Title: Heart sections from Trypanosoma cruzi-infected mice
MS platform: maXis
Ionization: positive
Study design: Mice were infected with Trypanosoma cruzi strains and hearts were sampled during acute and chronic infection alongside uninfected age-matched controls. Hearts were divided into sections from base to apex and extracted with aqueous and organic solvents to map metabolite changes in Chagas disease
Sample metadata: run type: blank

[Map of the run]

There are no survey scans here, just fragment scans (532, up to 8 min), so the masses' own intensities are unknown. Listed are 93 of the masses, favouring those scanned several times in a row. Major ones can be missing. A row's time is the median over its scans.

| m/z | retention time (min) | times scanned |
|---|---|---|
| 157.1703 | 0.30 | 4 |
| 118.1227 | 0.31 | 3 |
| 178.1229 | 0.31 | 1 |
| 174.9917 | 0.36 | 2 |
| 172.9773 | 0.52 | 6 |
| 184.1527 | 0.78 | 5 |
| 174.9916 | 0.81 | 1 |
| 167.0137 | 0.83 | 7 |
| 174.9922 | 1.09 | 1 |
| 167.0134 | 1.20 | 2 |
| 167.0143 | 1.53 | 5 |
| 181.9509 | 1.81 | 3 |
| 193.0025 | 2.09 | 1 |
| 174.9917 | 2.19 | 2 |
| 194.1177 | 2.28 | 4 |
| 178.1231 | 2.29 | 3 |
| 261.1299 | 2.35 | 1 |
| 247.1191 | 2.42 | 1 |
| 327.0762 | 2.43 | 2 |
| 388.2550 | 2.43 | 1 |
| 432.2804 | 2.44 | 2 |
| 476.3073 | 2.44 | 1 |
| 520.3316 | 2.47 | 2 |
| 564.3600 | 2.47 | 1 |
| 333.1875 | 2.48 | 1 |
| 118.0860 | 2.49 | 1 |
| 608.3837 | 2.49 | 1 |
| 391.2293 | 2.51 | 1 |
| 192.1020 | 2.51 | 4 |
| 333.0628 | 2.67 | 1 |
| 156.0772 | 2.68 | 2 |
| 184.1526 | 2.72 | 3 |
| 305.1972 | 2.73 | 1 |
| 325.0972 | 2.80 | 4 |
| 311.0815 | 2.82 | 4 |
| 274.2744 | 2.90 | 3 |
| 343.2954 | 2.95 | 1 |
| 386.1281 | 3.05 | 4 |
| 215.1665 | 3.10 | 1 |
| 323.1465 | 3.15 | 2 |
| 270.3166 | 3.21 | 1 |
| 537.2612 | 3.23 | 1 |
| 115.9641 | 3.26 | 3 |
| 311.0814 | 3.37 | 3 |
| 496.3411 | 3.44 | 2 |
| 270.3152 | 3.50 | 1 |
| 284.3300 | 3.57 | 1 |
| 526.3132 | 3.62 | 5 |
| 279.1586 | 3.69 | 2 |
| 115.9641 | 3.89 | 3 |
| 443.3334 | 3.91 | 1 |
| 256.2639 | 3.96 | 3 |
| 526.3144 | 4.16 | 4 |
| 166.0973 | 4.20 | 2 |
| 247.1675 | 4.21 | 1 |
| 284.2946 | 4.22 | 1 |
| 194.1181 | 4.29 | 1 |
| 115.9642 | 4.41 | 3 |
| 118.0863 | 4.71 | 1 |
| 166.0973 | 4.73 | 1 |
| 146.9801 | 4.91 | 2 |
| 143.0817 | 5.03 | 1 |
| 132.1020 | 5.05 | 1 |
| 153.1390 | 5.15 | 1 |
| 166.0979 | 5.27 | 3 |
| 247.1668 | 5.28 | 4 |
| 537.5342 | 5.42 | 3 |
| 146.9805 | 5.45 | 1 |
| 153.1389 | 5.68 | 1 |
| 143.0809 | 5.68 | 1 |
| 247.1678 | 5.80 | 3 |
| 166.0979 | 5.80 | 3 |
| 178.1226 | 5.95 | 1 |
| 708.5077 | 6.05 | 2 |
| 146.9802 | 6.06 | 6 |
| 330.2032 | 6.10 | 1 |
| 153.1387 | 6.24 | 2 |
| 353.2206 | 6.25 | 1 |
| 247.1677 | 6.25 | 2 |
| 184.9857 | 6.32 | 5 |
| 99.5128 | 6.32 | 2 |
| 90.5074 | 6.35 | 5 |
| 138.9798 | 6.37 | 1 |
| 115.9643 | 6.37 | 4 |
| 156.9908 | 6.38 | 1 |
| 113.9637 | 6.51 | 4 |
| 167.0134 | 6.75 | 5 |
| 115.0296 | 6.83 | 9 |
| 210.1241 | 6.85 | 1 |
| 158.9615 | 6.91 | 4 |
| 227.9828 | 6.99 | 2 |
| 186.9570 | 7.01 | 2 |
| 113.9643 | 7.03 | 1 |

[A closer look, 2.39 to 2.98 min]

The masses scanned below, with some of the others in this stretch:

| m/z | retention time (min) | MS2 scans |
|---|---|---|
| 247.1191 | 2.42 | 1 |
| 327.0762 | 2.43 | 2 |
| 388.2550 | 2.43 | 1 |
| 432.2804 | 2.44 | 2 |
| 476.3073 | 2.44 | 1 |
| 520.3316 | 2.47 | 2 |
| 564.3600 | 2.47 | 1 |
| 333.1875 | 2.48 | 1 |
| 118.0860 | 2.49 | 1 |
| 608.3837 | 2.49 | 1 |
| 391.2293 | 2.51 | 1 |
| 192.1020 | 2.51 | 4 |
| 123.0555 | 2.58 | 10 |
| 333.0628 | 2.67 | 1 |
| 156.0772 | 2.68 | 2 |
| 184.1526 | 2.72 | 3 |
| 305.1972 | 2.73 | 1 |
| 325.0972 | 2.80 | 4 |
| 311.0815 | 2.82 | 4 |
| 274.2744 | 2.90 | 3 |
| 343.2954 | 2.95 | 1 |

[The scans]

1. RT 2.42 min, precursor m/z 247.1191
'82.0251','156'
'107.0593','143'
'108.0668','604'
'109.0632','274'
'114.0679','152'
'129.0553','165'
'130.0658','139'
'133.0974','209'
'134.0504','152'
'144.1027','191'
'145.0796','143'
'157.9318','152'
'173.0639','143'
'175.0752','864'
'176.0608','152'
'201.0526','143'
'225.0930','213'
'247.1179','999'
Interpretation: Tentative formulas, best first: C12H15N4O2+ 0.22. Small ions: 130.0658 C9H8N+. Commonly read as 130.0658 (indole methylene), though other structures fit.

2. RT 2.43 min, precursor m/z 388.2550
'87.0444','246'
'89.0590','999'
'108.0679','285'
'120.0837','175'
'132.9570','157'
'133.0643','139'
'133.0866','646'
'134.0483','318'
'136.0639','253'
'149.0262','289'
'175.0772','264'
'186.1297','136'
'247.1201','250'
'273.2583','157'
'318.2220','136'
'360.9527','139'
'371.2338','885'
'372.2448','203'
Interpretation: Ion formula probably C16H38NO9+. This scan alone may not settle the call.

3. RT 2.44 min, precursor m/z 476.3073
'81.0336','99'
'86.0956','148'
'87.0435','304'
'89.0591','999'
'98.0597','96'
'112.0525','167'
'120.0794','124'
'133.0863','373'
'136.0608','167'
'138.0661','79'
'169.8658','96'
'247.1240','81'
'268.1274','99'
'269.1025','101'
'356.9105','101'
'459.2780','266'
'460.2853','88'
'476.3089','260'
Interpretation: Likely decaethylene glycol, OCCOCCOCCOCCOCCOCCOCCOCCOCCOCCO (C20H42O11, [M+NH4]+). Confidence 0.83.
Annotated peaks: 81.0336 C5H5O+; 87.0435 C4H7O2+; 89.0591 C4H9O2+ (piece *CCOCCO); 133.0863 C6H13O3+ (piece *CCOCCOCCO); 459.2780 C20H43O11+ loss of NH3; 476.3089 C20H46NO11+ precursor
Structure candidates for C20H42O11 [M+NH4]+, most likely first: 0.83 decaethylene glycol, OCCOCCOCCOCCOCCOCCOCCOCCOCCOCCO; 0.17 something else

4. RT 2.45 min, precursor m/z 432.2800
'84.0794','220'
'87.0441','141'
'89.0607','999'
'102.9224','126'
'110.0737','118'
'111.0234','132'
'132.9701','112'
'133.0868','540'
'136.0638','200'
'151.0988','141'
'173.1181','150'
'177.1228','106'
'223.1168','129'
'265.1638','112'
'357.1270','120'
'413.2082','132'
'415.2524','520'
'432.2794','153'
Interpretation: Precursor loses NH3 to 415.2524. Small ions: 89.0607 C4H9O2+, 87.0441 C4H7O2+, 84.0794 C5H10N+. Commonly read as 89.0607 (polyethylene glycol unit), 84.0794 (lysine or pipecolate immonium), though other structures fit.

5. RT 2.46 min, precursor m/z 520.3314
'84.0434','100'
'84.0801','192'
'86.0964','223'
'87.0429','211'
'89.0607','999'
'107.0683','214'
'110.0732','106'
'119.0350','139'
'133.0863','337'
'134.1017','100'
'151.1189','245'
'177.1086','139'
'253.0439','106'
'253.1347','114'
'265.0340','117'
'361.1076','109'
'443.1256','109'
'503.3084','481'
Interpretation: Ion formula probably C22H50NO12+. Confidence 0.75.
Annotated peaks: 87.0429 C4H7O2+; 89.0607 C4H9O2+; 119.0350 C4H7O4+; 133.0863 C6H13O3+; 503.3084 C22H47O12+ loss of NH3

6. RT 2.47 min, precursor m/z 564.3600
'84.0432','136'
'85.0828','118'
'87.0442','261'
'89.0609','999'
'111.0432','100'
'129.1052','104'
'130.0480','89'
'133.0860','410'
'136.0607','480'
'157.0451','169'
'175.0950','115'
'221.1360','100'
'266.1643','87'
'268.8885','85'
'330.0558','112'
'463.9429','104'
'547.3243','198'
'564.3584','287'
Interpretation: Ion formula probably C24H54NO13+. Confidence 0.58.
Annotated peaks: 87.0442 C4H7O2+; 89.0609 C4H9O2+; 111.0432 C6H7O2+; 133.0860 C6H13O3+; 175.0950 C8H15O4+; 564.3584 C24H54NO13+ precursor

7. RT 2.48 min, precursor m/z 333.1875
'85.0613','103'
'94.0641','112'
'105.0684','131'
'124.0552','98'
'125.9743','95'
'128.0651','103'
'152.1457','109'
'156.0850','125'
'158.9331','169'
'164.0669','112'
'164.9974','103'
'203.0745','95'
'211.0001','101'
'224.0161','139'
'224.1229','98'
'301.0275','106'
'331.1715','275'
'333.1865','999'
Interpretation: Not annotated.

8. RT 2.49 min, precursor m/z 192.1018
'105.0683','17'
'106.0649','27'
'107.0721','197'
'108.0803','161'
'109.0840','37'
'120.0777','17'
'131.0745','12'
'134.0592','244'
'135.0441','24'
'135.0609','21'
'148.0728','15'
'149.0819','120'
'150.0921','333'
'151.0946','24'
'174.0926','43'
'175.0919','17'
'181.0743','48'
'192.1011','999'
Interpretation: The ion is C11H14NO2+. Confidence 0.98. Class: Pyridines and derivatives. This scan alone may not settle the call.
Annotated peaks: 105.0683 C8H9+ loss of C3H5NO2; 106.0649 C7H8N+ loss of C4H6O2; 108.0803 C7H10N+ loss of C4H4O2; 134.0592 C8H8NO+ loss of C3H6O; 135.0441 C8H7O2+ loss of C3H7N; 150.0921 C9H12NO+ loss of C2H2O; 174.0926 C11H12NO+ loss of H2O; 192.1011 C11H14NO2+ precursor

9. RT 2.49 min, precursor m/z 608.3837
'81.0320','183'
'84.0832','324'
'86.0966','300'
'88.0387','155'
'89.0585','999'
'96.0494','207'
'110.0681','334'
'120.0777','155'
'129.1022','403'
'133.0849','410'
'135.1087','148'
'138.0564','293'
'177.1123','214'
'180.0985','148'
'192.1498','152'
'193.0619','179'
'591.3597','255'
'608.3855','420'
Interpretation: Ion formula probably C26H58NO14+. Confidence 0.75.
Annotated peaks: 81.0320 C5H5O+; 89.0585 C4H9O2+; 133.0849 C6H13O3+; 177.1123 C8H17O4+; 591.3597 C26H55O14+ loss of NH3; 608.3855 C26H58NO14+ precursor

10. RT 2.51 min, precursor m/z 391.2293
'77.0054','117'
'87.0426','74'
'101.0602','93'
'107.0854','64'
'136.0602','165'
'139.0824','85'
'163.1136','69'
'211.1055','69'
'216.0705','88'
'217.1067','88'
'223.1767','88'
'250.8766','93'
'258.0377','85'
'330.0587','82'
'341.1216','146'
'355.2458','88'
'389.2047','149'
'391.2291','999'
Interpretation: Small ions: 87.0426 C4H7O2+.

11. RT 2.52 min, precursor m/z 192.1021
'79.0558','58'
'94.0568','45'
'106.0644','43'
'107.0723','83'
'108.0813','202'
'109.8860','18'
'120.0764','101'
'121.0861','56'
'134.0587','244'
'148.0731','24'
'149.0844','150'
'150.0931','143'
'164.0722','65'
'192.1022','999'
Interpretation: The ion is C11H14NO2+. Confidence 0.99.
Annotated peaks: 79.0558 C6H7+ loss of C5H7NO2; 106.0644 C7H8N+ loss of C4H6O2; 108.0813 C7H10N+ loss of C4H4O2; 134.0587 C8H8NO+ loss of C3H6O; 150.0931 C9H12NO+ loss of C2H2O; 164.0722 C9H10NO2+ loss of C2H4; 192.1022 C11H14NO2+ precursor

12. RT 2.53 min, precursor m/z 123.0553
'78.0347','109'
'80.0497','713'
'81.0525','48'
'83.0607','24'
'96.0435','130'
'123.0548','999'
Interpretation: The ion is C6H7N2O+. Confidence 1.00.
Annotated peaks: 78.0347 C5H4N+ loss of CH3NO; 80.0497 C5H6N+ loss of HNCO; 96.0435 C5H6NO+ loss of HCN; 123.0548 C6H7N2O+ precursor

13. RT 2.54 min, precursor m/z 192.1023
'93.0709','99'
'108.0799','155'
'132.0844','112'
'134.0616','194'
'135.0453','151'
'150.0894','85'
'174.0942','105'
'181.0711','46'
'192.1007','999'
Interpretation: The ion is C11H14NO2+. Confidence 1.00.
Annotated peaks: 93.0709 C7H9+ loss of C4H5NO2; 108.0799 C7H10N+ loss of C4H4O2; 134.0616 C8H8NO+ loss of C3H6O; 135.0453 C8H7O2+ loss of C3H7N; 192.1007 C11H14NO2+ precursor

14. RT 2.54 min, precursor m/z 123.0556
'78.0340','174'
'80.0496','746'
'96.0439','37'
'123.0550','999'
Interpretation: The ion is C6H7N2O+. Confidence 1.00. Class: Pyridines and derivatives.
Annotated peaks: 78.0340 C5H4N+ loss of CH3NO; 80.0496 C5H6N+ loss of HNCO; 96.0439 C5H6NO+ loss of HCN; 123.0550 C6H7N2O+ precursor

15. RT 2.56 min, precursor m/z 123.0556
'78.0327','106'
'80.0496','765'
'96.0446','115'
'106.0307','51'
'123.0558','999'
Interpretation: Nicotinamide, NC(=O)c1cccnc1; C6H6N2O, [M+H]+. No standard was run. Confidence 0.90. Class: Pyridines and derivatives.
Annotated peaks: 78.0327 C5H4N+ loss of CH3NO; 80.0496 C5H6N+ loss of HNCO; 96.0446 C5H6NO+ loss of HCN; 123.0558 C6H7N2O+ precursor
Structure candidates for C6H6N2O [M+H]+, most likely first: 0.90 Nicotinamide, NC(=O)c1cccnc1; 0.10 something else

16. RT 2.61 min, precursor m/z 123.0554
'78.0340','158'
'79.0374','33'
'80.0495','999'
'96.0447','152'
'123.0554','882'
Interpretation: Nicotinamide, NC(=O)c1cccnc1; C6H6N2O, [M+H]+. No standard was run. Confidence 0.91. Class: Pyridines and derivatives.
Annotated peaks: 78.0340 C5H4N+ loss of CH3NO; 80.0495 C5H6N+ loss of HNCO; 96.0447 C5H6NO+ loss of HCN; 123.0554 C6H7N2O+ precursor
Structure candidates for C6H6N2O [M+H]+, most likely first: 0.91 Nicotinamide, NC(=O)c1cccnc1; 0.09 something else

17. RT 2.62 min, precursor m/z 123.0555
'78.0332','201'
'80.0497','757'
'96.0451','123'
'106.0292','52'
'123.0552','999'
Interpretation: Nicotinamide, NC(=O)c1cccnc1; C6H6N2O, [M+H]+. No standard was run. Confidence 0.91. Class: Pyridines and derivatives.
Annotated peaks: 78.0332 C5H4N+ loss of CH3NO; 80.0497 C5H6N+ loss of HNCO; 96.0451 C5H6NO+ loss of HCN; 106.0292 C6H4NO+ loss of NH3; 123.0552 C6H7N2O+ precursor
Structure candidates for C6H6N2O [M+H]+, most likely first: 0.91 Nicotinamide, NC(=O)c1cccnc1; 0.09 something else

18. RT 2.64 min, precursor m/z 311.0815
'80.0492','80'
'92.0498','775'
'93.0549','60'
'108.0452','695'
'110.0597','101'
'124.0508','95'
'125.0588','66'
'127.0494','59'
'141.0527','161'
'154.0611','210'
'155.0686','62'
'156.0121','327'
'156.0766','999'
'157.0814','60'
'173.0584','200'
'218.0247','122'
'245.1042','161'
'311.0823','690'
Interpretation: [M+H]+ of Sulfadimethoxine (C12H14N4O4S); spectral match. c1(OC)cc(NS(=O)(=O)c2ccc(N)cc2)nc(OC)n1. Belongs to Benzenoids > Benzene and substituted derivatives.
Annotated peaks: 80.0492 C5H6N+; 92.0498 C6H6N+ (piece *c1ccc(N)cc1); 108.0452 C6H6NO+; 110.0597 C6H8NO+; 124.0508 C5H6N3O+ loss of C7H9NO3S; 125.0588 C7H9O2+ loss of C5H6N4O2S; 127.0494 C5H7N2O2+ loss of C7H8N2O2S; 154.0611 C6H8N3O2+ (piece *Nc1cc(OC)nc(OC)n1); 156.0121 C6H6NO2S+ (piece *S(=O)(=O)c1ccc(N)cc1); 156.0766 C6H10N3O2+ (piece *Nc1cc(OC)nc(OC)n1); 218.0247 C6H8N3O4S+ (piece *S(=O)(=O)Nc1cc(OC)nc(OC)n1); 245.1042 C12H13N4O2+ loss of H2O2S; 311.0823 C12H15N4O4S+ precursor

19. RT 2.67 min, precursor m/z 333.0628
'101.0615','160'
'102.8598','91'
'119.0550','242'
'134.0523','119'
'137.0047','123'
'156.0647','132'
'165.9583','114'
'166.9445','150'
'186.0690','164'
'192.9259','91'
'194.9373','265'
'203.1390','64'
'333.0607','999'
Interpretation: The ion is C12H14N4NaO4S+. Confidence 0.96. Class: Benzene and substituted derivatives. Another ion of the same compound would help confirm this.
Annotated peaks: 101.0615 C5H9O2+; 186.0690 C7H12N3OS+ loss of C5H2NNaO3; 333.0607 C12H14N4NaO4S+ precursor

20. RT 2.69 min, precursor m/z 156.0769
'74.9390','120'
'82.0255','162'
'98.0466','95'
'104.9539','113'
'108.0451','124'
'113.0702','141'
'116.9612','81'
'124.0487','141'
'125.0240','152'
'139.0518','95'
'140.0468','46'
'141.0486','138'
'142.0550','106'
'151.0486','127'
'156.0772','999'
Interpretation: The ion is C6H10N3O2+. This scan alone may not settle the call.

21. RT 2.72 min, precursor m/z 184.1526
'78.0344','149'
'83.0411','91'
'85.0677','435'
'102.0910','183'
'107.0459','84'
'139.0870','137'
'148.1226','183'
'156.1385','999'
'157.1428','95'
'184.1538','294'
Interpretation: Likely inorganic or metal-containing ion. This scan alone may not settle the call. Confidence 0.76.

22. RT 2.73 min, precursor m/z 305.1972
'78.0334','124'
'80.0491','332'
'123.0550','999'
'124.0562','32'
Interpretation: Tentative formulas, best first: C16H25N4O2+ 0.16.

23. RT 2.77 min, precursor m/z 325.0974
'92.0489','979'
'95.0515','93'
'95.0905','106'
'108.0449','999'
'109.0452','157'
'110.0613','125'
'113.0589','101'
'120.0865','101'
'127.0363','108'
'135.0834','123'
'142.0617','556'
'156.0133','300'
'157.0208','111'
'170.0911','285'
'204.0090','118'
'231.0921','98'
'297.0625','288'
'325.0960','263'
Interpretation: The ion is C13H17N4O4S+. Confidence 1.00. Class: Benzene and substituted derivatives.
Annotated peaks: 92.0489 C6H6N+; 108.0449 C6H6NO+; 110.0613 C6H8NO+; 113.0589 C6H9O2+; 142.0617 C5H8N3O2+ loss of C8H9NO2S; 170.0911 C7H12N3O2+ loss of C6H5NO2S; 204.0090 C5H6N3O4S+ loss of C8H11N; 297.0625 C11H13N4O4S+ loss of C2H4; 325.0960 C13H17N4O4S+ precursor

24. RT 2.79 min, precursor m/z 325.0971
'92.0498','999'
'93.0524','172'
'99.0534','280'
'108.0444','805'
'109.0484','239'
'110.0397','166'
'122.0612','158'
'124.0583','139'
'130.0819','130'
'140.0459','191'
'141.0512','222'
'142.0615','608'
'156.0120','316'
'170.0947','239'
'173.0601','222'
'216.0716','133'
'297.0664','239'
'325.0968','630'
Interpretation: Likely formula C13H16N4O4S ([M+H]+, ion C13H17N4O4S+). Confidence 0.91. Class: Benzene and substituted derivatives.
Annotated peaks: 92.0498 C6H6N+; 108.0444 C6H6NO+; 122.0612 C7H8NO+; 140.0459 C5H6N3O2+ loss of C8H11NO2S; 142.0615 C5H8N3O2+ loss of C8H9NO2S; 156.0120 C6H6NO2S+ loss of C7H11N3O2; 173.0601 C11H9O2+ loss of C2H8N4O2S; 297.0664 C11H13N4O4S+ loss of C2H4; 325.0968 C13H17N4O4S+ precursor
Structure candidates for C13H16N4O4S [M+H]+, most likely first: 0.15 CCOc1cc(NS(=O)(=O)c2ccc(N)cc2)nc(OC)n1 (in silico); 0.05 CCOc1nc(NS(=O)(=O)c2ccc(N)cc2)cc(OC)n1 (in silico); 0.80 something else

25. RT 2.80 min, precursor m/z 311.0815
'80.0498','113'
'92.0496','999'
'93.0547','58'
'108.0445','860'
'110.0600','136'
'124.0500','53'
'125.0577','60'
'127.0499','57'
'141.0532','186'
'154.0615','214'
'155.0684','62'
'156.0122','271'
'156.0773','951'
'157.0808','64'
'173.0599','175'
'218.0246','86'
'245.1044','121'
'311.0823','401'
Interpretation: [M+H]+, C12H14N4O4S, COc1cc(NS(=O)(=O)c2ccc(N)cc2)nc(OC)n1, Sulfadimethoxine [level 2]. Belongs to Benzenoids > Benzene and substituted derivatives.
Annotated peaks: 80.0498 C5H6N+; 92.0496 C6H6N+ (piece *c1ccc(N)cc1); 108.0445 C6H6NO+; 124.0500 C5H6N3O+ loss of C7H9NO3S; 127.0499 C5H7N2O2+ loss of C7H8N2O2S; 154.0615 C6H8N3O2+ (piece *Nc1cc(OC)nc(OC)n1); 156.0122 C6H6NO2S+ (piece *S(=O)(=O)c1ccc(N)cc1); 156.0773 C6H10N3O2+ (piece *Nc1cc(OC)nc(OC)n1); 218.0246 C6H8N3O4S+ (piece *S(=O)(=O)Nc1cc(OC)nc(OC)n1); 245.1044 C12H13N4O2+ loss of H2O2S; 311.0823 C12H15N4O4S+ precursor

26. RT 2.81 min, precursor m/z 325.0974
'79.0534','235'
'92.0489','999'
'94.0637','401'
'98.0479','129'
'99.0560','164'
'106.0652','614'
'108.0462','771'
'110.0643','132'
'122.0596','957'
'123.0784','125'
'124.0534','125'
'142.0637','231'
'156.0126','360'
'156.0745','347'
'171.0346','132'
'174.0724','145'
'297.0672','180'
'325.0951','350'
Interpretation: Likely formula C13H16N4O4S ([M+H]+, ion C13H17N4O4S+). Confidence 0.80. Class: Benzene and substituted derivatives.
Annotated peaks: 79.0534 C6H7+; 92.0489 C6H6N+; 94.0637 C6H8N+; 99.0560 C4H7N2O+; 106.0652 C7H8N+; 122.0596 C7H8NO+; 142.0637 C10H8N+ loss of C3H9N3O4S; 156.0126 C6H6NO2S+ loss of C7H11N3O2; 171.0346 C5H7N4OS+ loss of C8H10O3; 297.0672 C11H13N4O4S+ loss of C2H4; 325.0951 C13H17N4O4S+ precursor

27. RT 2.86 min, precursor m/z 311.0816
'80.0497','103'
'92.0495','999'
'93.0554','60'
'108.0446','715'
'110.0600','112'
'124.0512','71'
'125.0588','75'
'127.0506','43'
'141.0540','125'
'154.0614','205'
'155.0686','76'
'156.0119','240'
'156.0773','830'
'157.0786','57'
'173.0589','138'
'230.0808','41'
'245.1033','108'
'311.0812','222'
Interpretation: [M+H]+ of Sulfadimethoxine (C12H14N4O4S); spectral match. c1(N)ccc(S(=O)(=O)Nc2cc(OC)nc(OC)n2)cc1.
Annotated peaks: 80.0497 C5H6N+; 92.0495 C6H6N+ (piece *c1ccc(N)cc1); 108.0446 C6H6NO+; 124.0512 C5H6N3O+ loss of C7H9NO3S; 125.0588 C7H9O2+ loss of C5H6N4O2S; 127.0506 C5H7N2O2+ loss of C7H8N2O2S; 141.0540 C7H9O3+ loss of C5H6N4OS; 154.0614 C6H8N3O2+ (piece *Nc1cc(OC)nc(OC)n1); 156.0119 C6H6NO2S+ (piece *S(=O)(=O)c1ccc(N)cc1); 156.0773 C6H10N3O2+ (piece *Nc1cc(OC)nc(OC)n1); 245.1033 C12H13N4O2+ loss of H2O2S; 311.0812 C12H15N4O4S+ precursor

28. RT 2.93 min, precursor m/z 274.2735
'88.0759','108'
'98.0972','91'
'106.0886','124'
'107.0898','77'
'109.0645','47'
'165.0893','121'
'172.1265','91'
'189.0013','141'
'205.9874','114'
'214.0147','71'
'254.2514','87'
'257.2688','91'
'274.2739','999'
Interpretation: The ion is C16H36NO2+. This scan alone may not settle the call.

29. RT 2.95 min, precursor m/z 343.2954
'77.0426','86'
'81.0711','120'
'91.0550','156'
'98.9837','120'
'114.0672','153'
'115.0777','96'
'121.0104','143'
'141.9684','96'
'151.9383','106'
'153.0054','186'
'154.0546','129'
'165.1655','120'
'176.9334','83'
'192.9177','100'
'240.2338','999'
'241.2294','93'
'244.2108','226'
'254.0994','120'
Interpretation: Ion formula probably C19H39N2O3+. Confidence 0.89. Class: Carboxylic acids and derivatives.
Annotated peaks: 81.0711 C6H9+; 91.0550 C7H7+; 165.1655 C12H21+ loss of C7H18N2O3; 240.2338 C15H30NO+ loss of C4H9NO2; 241.2294 C14H29N2O+ loss of C5H10O2

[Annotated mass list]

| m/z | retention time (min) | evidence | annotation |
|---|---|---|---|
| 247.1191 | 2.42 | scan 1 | unknown |
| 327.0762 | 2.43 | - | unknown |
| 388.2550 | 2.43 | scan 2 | tentatively C16H38NO9+, in a PEG-type series, so probably a contaminant |
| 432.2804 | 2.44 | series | likely an ethoxylated polymer, one of a series 44.026 Da apart in neutral mass |
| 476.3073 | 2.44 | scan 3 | likely decaethylene glycol, C20H42O11 [M+NH4]+, usually a lab contaminant |
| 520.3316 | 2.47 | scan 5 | tentatively C22H50NO12+, in a PEG-type series, so probably a contaminant |
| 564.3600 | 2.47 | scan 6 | tentatively C24H54NO13+, in a PEG-type series, so probably a contaminant |
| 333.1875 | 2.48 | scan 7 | unknown |
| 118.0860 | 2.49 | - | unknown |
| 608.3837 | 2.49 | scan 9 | tentatively C26H58NO14+, in a PEG-type series, so probably a contaminant |
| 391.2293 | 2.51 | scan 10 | unknown |
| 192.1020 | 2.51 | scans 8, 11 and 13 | probably C11H14NO2+ |
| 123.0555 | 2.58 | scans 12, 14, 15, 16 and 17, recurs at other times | Nicotinamide, C6H6N2O [M+H]+ (perhaps background, or a peak's tail) |
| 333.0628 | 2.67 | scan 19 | probably C12H14N4NaO4S+ |
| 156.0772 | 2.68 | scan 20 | probably C6H10N3O2+ |
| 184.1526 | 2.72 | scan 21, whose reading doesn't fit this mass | unknown |
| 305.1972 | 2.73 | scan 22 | unknown |
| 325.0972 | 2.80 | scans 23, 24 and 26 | probably C13H16N4O4S [M+H]+ |
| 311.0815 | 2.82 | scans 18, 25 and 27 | putatively Sulfadimethoxine, C12H14N4O4S [M+H]+, often an added standard |
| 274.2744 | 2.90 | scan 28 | probably C16H36NO2+ |
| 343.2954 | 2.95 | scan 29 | tentatively C19H39N2O3+ |